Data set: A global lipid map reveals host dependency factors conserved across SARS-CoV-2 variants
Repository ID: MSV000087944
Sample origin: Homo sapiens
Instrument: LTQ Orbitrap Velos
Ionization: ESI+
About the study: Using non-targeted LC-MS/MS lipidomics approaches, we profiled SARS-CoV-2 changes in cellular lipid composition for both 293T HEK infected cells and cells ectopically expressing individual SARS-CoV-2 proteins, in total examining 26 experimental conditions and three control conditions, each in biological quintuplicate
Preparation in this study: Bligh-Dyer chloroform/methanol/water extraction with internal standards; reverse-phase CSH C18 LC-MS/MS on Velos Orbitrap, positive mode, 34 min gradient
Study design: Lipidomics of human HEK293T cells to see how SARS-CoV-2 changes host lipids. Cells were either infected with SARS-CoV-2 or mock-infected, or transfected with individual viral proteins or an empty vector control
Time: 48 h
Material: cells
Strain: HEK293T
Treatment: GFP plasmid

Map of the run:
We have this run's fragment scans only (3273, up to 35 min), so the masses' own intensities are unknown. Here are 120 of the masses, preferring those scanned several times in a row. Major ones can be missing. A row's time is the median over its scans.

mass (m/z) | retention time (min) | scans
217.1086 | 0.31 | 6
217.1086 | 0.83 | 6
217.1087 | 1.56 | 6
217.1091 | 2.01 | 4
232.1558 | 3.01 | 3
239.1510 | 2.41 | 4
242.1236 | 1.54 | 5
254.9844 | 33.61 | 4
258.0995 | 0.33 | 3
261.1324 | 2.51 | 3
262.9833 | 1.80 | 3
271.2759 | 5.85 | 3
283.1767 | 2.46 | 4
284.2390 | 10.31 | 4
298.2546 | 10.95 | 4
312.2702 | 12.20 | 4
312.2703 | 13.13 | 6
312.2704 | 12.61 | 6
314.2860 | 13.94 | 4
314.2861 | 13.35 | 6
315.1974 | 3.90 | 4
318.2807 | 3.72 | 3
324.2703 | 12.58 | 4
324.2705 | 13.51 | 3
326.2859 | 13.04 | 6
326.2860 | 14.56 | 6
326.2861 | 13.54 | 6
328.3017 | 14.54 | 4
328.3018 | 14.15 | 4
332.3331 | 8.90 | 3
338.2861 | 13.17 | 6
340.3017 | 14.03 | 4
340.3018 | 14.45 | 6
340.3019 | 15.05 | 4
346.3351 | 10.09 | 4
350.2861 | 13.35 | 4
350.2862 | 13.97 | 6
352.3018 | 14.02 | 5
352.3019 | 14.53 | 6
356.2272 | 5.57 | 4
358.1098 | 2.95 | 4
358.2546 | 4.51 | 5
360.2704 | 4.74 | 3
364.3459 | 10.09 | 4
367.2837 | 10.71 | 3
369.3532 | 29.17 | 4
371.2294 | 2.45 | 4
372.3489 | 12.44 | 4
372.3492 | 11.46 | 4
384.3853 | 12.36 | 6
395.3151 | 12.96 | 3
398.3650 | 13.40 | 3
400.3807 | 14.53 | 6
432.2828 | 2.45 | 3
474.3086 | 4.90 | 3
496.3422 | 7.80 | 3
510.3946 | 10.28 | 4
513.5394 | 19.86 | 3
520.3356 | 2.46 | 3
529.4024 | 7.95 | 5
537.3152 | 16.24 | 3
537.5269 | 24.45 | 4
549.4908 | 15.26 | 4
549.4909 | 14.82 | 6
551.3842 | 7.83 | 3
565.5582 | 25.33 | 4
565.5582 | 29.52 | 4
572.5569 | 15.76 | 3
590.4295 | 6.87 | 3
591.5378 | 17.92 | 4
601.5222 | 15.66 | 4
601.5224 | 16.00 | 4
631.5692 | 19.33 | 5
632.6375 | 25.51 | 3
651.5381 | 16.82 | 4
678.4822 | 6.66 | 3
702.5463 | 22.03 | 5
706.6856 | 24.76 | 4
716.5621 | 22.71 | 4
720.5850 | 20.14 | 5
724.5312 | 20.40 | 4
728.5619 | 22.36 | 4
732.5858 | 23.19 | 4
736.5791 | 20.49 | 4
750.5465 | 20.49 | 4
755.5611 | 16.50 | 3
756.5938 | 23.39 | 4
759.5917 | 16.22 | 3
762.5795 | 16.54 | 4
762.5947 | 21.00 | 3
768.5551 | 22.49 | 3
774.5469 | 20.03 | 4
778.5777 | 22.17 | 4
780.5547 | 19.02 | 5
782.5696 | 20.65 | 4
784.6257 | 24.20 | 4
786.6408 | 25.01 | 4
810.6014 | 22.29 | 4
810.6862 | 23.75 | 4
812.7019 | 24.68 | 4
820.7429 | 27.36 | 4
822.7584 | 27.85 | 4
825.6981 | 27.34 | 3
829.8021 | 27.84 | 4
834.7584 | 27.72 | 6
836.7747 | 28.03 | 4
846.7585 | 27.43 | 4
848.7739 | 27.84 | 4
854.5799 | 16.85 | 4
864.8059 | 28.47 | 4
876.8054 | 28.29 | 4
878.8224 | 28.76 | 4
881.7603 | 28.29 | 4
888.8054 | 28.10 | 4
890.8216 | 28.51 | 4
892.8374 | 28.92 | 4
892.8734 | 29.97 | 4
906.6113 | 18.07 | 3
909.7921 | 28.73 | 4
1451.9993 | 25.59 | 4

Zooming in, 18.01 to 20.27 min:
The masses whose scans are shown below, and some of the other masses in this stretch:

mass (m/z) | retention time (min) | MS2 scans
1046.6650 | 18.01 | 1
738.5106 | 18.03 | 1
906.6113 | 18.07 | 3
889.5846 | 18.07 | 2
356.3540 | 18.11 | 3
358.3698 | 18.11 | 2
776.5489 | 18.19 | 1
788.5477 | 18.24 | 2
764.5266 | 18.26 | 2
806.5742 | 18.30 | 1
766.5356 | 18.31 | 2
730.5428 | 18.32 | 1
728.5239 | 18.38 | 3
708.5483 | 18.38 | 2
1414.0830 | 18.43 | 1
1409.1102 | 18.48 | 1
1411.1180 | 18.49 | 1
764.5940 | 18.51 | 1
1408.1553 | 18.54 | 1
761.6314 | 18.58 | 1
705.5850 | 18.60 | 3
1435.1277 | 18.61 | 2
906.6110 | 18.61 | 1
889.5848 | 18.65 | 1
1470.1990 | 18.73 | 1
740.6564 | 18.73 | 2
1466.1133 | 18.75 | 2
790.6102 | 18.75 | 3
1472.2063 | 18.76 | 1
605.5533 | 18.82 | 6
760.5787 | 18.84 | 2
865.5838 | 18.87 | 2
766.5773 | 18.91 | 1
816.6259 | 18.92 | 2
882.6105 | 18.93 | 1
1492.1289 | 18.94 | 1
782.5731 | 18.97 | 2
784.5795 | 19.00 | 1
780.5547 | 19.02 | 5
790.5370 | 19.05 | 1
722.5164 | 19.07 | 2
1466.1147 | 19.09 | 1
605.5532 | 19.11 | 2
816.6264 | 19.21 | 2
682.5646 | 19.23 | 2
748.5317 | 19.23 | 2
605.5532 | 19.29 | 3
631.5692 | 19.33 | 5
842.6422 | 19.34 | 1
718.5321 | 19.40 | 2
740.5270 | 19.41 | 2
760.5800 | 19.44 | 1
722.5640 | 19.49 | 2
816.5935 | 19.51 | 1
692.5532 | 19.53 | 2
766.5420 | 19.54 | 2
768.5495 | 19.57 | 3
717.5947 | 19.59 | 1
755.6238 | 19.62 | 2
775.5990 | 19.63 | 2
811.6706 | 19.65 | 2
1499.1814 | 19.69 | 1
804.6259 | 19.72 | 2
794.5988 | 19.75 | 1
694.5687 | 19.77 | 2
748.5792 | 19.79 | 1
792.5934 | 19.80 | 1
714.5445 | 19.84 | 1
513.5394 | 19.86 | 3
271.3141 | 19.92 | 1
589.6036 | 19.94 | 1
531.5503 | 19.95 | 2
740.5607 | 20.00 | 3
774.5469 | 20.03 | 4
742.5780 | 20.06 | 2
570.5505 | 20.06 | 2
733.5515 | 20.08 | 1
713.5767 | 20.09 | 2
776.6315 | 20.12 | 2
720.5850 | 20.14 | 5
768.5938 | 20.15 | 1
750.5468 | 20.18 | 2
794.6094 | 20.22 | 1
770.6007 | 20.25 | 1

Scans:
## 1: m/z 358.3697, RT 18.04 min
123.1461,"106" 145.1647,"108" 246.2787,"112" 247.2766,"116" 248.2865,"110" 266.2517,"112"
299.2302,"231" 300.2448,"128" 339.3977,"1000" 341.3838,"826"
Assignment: Ion formula probably C22H48NO2+. Much of the strong signal is not assigned to this ion.

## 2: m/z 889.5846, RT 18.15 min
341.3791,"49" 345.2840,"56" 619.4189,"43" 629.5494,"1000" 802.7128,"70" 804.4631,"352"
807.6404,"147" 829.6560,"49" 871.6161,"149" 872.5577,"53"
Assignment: Ion formula probably C47H86O13P+.

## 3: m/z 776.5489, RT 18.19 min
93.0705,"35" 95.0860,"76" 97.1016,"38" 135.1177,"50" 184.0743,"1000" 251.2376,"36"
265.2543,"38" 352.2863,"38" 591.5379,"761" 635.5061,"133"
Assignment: PS 35:1, C41H78NO10P, [M+H]+; phosphatidylserine by its class-specific fragments.
Assigned peaks: 95.0860: C7H11+ | 135.1177: C10H15+ | 591.5379: C38H71O4+ (loss of C3H8NO6P) | 635.5061: C35H72O7P+ (loss of C6H7NO3)

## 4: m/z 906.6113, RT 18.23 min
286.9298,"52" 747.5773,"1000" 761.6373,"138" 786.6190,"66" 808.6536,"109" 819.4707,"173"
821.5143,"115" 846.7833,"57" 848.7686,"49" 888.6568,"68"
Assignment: Ion formula probably C47H89NO13P+. A better scan would help confirm this.

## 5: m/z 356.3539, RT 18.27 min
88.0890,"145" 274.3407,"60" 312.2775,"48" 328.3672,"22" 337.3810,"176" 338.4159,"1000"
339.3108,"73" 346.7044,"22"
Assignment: Ion formula probably C22H46NO2+. Much of the strong signal is not assigned to this ion.

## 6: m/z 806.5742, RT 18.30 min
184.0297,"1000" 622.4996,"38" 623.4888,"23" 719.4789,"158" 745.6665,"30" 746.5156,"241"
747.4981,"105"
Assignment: Tentatively the lipid PC 38:6 (C46H80NO8P, [M+H]+). A better scan would help confirm this. Estimated probability 0.66.
Assigned peaks: 184.0297: C8H9O3P+• | 746.5156: C43H73NO7P+ (loss of C3H8O) | 747.4981: C43H72O8P+ (loss of C3H9N)

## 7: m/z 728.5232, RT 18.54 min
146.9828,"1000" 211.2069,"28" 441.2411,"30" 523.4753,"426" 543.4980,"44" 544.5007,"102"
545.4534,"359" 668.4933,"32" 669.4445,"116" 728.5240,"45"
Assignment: Likely formula C38H76NO8P ([M+Na]+, ion C38H76NNaO8P+). Estimated probability 0.90.
Assigned peaks: 146.9828: C2H5NaO4P+ | 523.4753: C33H63O4+ | 728.5240: precursor

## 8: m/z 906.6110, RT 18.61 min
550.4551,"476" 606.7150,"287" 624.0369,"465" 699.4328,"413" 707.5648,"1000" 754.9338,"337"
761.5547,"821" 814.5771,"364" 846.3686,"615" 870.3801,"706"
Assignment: Tentatively the lipid PI O-38:4;O (C47H85O13P, [M+NH4]+).

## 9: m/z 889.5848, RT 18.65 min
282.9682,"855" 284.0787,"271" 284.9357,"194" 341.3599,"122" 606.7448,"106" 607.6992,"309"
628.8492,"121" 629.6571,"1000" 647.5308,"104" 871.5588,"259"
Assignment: Ion formula probably C47H86O13P+. A better scan would help confirm this.

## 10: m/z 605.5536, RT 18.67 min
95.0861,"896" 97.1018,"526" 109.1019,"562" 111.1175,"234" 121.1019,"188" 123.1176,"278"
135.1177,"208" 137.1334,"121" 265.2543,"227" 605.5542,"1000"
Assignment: Composition C39H73O4+; not identified further. Estimated probability 0.96.
Assigned peaks: 95.0861: C7H11+ | 97.1018: C7H13+ | 109.1019: C8H13+ | 111.1175: C8H15+ | 121.1019: C9H13+ | 123.1176: C9H15+ | 135.1177: C10H15+ | 137.1334: C10H17+ | 265.2543: C18H33O+ | 605.5542: precursor

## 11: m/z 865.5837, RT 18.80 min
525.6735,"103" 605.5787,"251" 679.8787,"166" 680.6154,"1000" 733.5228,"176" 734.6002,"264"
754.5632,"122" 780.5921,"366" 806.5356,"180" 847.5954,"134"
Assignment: Ion formula probably C45H86O13P+. Another ion of the same compound would help confirm this.

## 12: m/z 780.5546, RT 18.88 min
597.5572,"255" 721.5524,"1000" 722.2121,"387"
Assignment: Composition C42H80NNaO8P+; not identified further. A better scan would help confirm this.

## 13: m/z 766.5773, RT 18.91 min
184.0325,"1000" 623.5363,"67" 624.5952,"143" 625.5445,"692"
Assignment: Ion formula probably C44H81NO7P+. A better scan would help confirm this. Estimated probability 0.72.
Assigned peaks: 624.5952: C39H78NO4+ (loss of C5H3O3P)

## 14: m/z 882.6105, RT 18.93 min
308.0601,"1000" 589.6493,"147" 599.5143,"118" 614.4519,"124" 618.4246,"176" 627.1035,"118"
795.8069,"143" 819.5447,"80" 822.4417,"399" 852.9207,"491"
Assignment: Ion formula probably C45H89NO13P+. Another ion of the same compound would help confirm this.

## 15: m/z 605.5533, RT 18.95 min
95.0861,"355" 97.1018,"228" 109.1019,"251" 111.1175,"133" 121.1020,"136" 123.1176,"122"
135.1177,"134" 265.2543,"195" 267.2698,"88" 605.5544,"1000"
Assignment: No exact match. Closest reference: DG 34:1 ([M+H-H2O]+ 577.5190), shifted by +28.0313 (+C2H4). (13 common, 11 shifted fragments) Ion formula C39H73O4+. The formula is firmer than the structure.
Assigned peaks: 95.0861: C7H11+ | 97.1018: C7H13+ | 109.1019: C8H13+ | 111.1175: C8H15+ | 121.1020: C9H13+ | 123.1176: C9H15+ | 135.1177: C10H15+ | 265.2543: C18H33O+ | 267.2698: C18H35O+ | 605.5544: precursor

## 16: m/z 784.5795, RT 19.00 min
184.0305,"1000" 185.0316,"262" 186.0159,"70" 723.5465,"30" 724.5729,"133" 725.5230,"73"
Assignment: Ion formula probably C44H81NO8P+. The selected precursor is its M+2 isotope peak.

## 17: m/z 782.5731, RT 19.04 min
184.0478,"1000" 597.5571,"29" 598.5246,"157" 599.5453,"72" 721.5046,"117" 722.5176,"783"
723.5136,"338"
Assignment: Ion formula probably C44H81NO8P+.

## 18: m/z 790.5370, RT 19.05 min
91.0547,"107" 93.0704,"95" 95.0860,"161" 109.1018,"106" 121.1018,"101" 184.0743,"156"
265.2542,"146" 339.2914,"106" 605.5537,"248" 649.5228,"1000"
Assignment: Low-mass fragments fit 121.1018 C9H13+, 109.1018 C8H13+, 95.0860 C7H11+, 93.0704 C7H9+, 91.0547 C7H7+. No formula scored well. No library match.

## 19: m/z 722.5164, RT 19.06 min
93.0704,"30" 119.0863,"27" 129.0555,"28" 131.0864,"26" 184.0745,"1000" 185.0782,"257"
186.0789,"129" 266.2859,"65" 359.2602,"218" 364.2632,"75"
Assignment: Composition C41H73NO7P+; not identified further. Estimated probability 0.99. Likely class: Glycerophospholipids.
Assigned peaks: 184.0745: C5H15NO4P+ | 266.2859: C18H36N+ | 359.2602: C23H35O3+ | 364.2632: C18H39NO4P+

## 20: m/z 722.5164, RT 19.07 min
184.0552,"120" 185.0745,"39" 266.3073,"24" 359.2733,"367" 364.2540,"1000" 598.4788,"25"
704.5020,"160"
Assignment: Ion formula probably C41H73NO7P+. A better scan would help confirm this. Estimated probability 0.82.
Assigned peaks: 359.2733: C20H40O3P+

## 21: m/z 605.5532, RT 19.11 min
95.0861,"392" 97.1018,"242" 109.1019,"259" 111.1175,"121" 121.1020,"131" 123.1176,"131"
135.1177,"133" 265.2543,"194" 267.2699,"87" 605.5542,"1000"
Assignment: Composition C39H73O4+; not identified further. Estimated probability 0.96. Likely class: Glycerolipids.
Assigned peaks: 95.0861: C7H11+ | 97.1018: C7H13+ | 109.1019: C8H13+ | 111.1175: C8H15+ | 121.1020: C9H13+ | 123.1176: C9H15+ | 135.1177: C10H15+ | 265.2543: C18H33O+ | 267.2699: C18H35O+ | 605.5542: precursor

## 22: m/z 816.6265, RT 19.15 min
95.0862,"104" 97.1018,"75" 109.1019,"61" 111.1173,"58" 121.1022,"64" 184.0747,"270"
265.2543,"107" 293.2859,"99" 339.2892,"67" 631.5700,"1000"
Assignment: Low-mass fragments fit 121.1022 C9H13+, 111.1173 C8H15+, 109.1019 C8H13+, 97.1018 C7H13+, 95.0862 C7H11+. No formula scored well. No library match.

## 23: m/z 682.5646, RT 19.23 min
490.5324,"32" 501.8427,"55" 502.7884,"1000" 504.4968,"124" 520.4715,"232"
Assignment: Likely inorganic or metal-containing ion. A better scan would help confirm this. Estimated probability 0.78.

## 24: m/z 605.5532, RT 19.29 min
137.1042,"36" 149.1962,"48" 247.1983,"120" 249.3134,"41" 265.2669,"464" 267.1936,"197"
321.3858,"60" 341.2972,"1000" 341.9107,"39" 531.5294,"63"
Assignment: Ion formula probably C39H73O4+. A better scan would help confirm this. Much of the strong signal is not assigned to this ion.

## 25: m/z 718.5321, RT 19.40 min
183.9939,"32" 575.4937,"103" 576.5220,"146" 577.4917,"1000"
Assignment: Ion formula probably C39H75NO8P+. The selected precursor is its M+2 isotope peak.

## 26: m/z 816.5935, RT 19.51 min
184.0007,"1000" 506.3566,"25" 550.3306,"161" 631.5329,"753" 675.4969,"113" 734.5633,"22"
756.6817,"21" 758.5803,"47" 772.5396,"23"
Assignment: Ion formula probably C48H83NO7P+. A better scan would help confirm this. Estimated probability 0.75.
Assigned peaks: 184.0007: C3H7NO6P+ | 550.3306: C30H49NO6P+

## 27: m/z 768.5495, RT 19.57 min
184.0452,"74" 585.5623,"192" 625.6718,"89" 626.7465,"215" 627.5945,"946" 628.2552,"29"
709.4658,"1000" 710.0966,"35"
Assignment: Ion formula probably C43H77NO8P+. The selected precursor is its M+2 isotope peak.

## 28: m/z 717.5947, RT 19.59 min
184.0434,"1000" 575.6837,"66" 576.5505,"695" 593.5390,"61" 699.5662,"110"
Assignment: Composition C40H82N2O6P+; not identified further. A better scan would help confirm this.

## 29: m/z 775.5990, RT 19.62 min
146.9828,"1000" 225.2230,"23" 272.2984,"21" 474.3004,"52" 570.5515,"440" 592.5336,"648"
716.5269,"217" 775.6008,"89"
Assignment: Ion formula probably C42H84N2O8P+. A better scan would help confirm this. Estimated probability 0.73.
Assigned peaks: 474.3004: C24H45NO6P+ | 592.5336: C37H70NO4+ (loss of C5H14NO4P) | 716.5269: C39H75NO8P+ (loss of C3H9N) | 775.6008: precursor

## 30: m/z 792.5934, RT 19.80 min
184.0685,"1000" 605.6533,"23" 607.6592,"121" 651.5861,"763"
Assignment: Ion formula probably C46H83NO7P+. Much of the strong signal is not assigned to this ion.

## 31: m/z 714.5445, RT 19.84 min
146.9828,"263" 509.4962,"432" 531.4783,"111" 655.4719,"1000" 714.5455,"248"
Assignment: Probably PC O-30:0, C38H78NO7P, as [M+Na]+. Estimated probability 0.89.
Assigned peaks: 146.9828: C2H5NaO4P+ | 509.4962: C33H65O3+ | 531.4783: C33H64NaO3+ (loss of C5H14NO4P) | 655.4719: C35H69NaO7P+ (loss of C3H9N) | 714.5455: precursor

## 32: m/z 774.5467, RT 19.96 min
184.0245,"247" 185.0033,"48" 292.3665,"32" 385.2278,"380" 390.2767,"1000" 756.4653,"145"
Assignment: Ion formula probably C45H77NO7P+. A better scan would help confirm this.

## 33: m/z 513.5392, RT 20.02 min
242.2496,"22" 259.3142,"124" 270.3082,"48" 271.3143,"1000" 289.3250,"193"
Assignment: Likely inorganic or metal-containing ion. A better scan would help confirm this. Estimated probability 0.77.

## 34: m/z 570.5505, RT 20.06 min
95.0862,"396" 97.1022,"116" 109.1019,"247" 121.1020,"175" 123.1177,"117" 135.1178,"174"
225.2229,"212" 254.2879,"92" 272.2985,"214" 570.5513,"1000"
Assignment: Low-mass fragments fit 135.1178 C10H15+, 123.1177 C9H15+, 121.1020 C9H13+, 109.1019 C8H13+, 97.1022 C7H13+, 95.0862 C7H11+. No formula scored well. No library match.

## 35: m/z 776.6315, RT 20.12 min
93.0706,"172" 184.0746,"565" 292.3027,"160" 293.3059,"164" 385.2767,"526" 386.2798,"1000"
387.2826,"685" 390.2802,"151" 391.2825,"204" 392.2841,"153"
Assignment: Low-mass fragments fit 93.0706 C7H9+. No formula scored well. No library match.

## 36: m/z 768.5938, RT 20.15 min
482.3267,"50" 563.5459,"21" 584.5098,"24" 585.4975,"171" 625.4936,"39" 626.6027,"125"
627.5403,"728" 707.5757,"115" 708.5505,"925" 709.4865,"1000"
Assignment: Ion formula probably C44H83NO7P+. Estimated probability 0.59.
Assigned peaks: 482.3267: C23H49NO7P+ | 627.5403: C41H71O4+ | 707.5757: C43H80O5P+ (loss of CH3NO2) | 708.5505: C42H77O6P+•

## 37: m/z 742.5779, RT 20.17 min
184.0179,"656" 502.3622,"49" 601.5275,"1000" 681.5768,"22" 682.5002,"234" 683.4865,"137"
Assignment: Ion formula probably C42H81NO7P+. A better scan would help confirm this.

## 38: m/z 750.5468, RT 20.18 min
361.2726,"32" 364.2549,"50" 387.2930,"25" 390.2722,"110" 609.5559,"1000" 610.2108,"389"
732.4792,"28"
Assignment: Ion formula probably C43H77NO7P+. Estimated probability 0.82. Likely class: Glycerophospholipids.

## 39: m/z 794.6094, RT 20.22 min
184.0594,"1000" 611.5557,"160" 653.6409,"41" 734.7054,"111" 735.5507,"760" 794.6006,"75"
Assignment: Ion formula probably C46H85NO7P+. A better scan would help confirm this.

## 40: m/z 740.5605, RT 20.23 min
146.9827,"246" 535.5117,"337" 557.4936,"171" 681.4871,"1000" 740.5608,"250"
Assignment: Tentatively the lipid PC O-32:1 (C40H80NO7P, [M+Na]+). Estimated probability 0.55.
Assigned peaks: 146.9827: C2H5NaO4P+ | 535.5117: C35H67O3+ | 557.4936: C35H66NaO3+ (loss of C5H14NO4P) | 681.4871: C37H71NaO7P+ (loss of C3H9N) | 740.5608: precursor

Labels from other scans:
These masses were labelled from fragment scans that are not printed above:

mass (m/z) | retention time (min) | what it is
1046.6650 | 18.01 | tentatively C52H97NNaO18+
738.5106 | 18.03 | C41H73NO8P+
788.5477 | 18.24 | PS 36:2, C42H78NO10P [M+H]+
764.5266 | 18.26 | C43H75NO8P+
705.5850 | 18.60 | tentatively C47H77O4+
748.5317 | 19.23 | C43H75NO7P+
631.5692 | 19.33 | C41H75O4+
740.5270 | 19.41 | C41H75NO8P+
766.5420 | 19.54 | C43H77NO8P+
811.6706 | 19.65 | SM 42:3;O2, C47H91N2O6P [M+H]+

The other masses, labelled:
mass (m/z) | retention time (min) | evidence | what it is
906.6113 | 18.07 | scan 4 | tentatively C47H89NO13P+
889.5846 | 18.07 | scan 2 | tentatively C47H86O13P+
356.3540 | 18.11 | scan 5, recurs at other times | tentatively C22H46NO2+ (the spectrum may be mixed) (perhaps background, or a peak's tail)
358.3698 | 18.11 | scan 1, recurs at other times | tentatively C22H48NO2+ (the spectrum may be mixed) (perhaps background, or a peak's tail)
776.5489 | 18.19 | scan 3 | PS 35:1, C41H78NO10P [M+H]+
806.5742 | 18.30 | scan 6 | tentatively PC 38:6, C46H80NO8P [M+H]+
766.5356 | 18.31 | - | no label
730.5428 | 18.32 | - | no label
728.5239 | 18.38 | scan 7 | probably C38H76NO8P [M+Na]+
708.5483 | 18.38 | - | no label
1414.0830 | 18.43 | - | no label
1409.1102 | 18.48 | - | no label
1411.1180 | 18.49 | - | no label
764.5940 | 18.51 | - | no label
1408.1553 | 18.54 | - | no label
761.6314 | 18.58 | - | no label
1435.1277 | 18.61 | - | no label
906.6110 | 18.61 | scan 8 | tentatively PI O-38:4;O, C47H85O13P [M+NH4]+
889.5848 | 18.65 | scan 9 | tentatively C47H86O13P+
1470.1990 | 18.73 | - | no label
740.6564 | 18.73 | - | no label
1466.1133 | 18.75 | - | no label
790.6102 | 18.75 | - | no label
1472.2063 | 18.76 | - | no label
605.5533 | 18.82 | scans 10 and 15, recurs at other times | C39H73O4+ (perhaps background, or a peak's tail)
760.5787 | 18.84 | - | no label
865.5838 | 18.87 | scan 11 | tentatively C45H86O13P+
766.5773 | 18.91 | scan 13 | tentatively C44H81NO7P+
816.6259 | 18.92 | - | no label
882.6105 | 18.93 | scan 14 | tentatively C45H89NO13P+
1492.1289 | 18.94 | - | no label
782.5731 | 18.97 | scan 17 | tentatively C44H81NO8P+
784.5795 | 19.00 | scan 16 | perhaps an isotope peak of C44H81NO8P+
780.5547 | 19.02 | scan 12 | probably C42H80NNaO8P+
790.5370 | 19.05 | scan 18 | no label
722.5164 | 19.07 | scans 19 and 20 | C41H73NO7P+
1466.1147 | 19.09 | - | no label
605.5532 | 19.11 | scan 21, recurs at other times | C39H73O4+ (perhaps background, or a peak's tail)
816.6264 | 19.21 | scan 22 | no label
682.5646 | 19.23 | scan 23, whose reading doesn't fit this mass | no label
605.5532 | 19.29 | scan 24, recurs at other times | tentatively C39H73O4+ (the spectrum may be mixed) (perhaps background, or a peak's tail)
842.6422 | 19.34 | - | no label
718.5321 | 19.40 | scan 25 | perhaps an isotope peak of C39H75NO8P+
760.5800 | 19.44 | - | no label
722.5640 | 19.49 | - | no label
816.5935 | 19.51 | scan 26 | tentatively C48H83NO7P+
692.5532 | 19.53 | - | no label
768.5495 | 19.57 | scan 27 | perhaps an isotope peak of C43H77NO8P+
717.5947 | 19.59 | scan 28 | probably C40H82N2O6P+
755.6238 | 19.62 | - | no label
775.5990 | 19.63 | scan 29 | tentatively C42H84N2O8P+
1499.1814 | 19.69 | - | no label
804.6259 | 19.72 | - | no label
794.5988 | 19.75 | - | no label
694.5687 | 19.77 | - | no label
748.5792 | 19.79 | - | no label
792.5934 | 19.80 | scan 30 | tentatively C46H83NO7P+ (the spectrum may be mixed)
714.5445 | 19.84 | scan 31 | likely PC O-30:0, C38H78NO7P [M+Na]+
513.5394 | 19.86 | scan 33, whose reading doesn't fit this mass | no label
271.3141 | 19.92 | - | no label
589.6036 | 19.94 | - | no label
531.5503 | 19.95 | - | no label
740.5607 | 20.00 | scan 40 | tentatively PC O-32:1, C40H80NO7P [M+Na]+
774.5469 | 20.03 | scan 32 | tentatively C45H77NO7P+
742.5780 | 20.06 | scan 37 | tentatively C42H81NO7P+
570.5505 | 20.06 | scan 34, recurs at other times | no label (perhaps background, or a peak's tail)
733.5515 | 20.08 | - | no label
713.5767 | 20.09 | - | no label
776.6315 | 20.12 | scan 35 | no label
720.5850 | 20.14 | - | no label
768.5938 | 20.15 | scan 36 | tentatively C44H83NO7P+
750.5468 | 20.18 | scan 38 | tentatively C43H77NO7P+
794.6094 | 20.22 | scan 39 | tentatively C46H85NO7P+
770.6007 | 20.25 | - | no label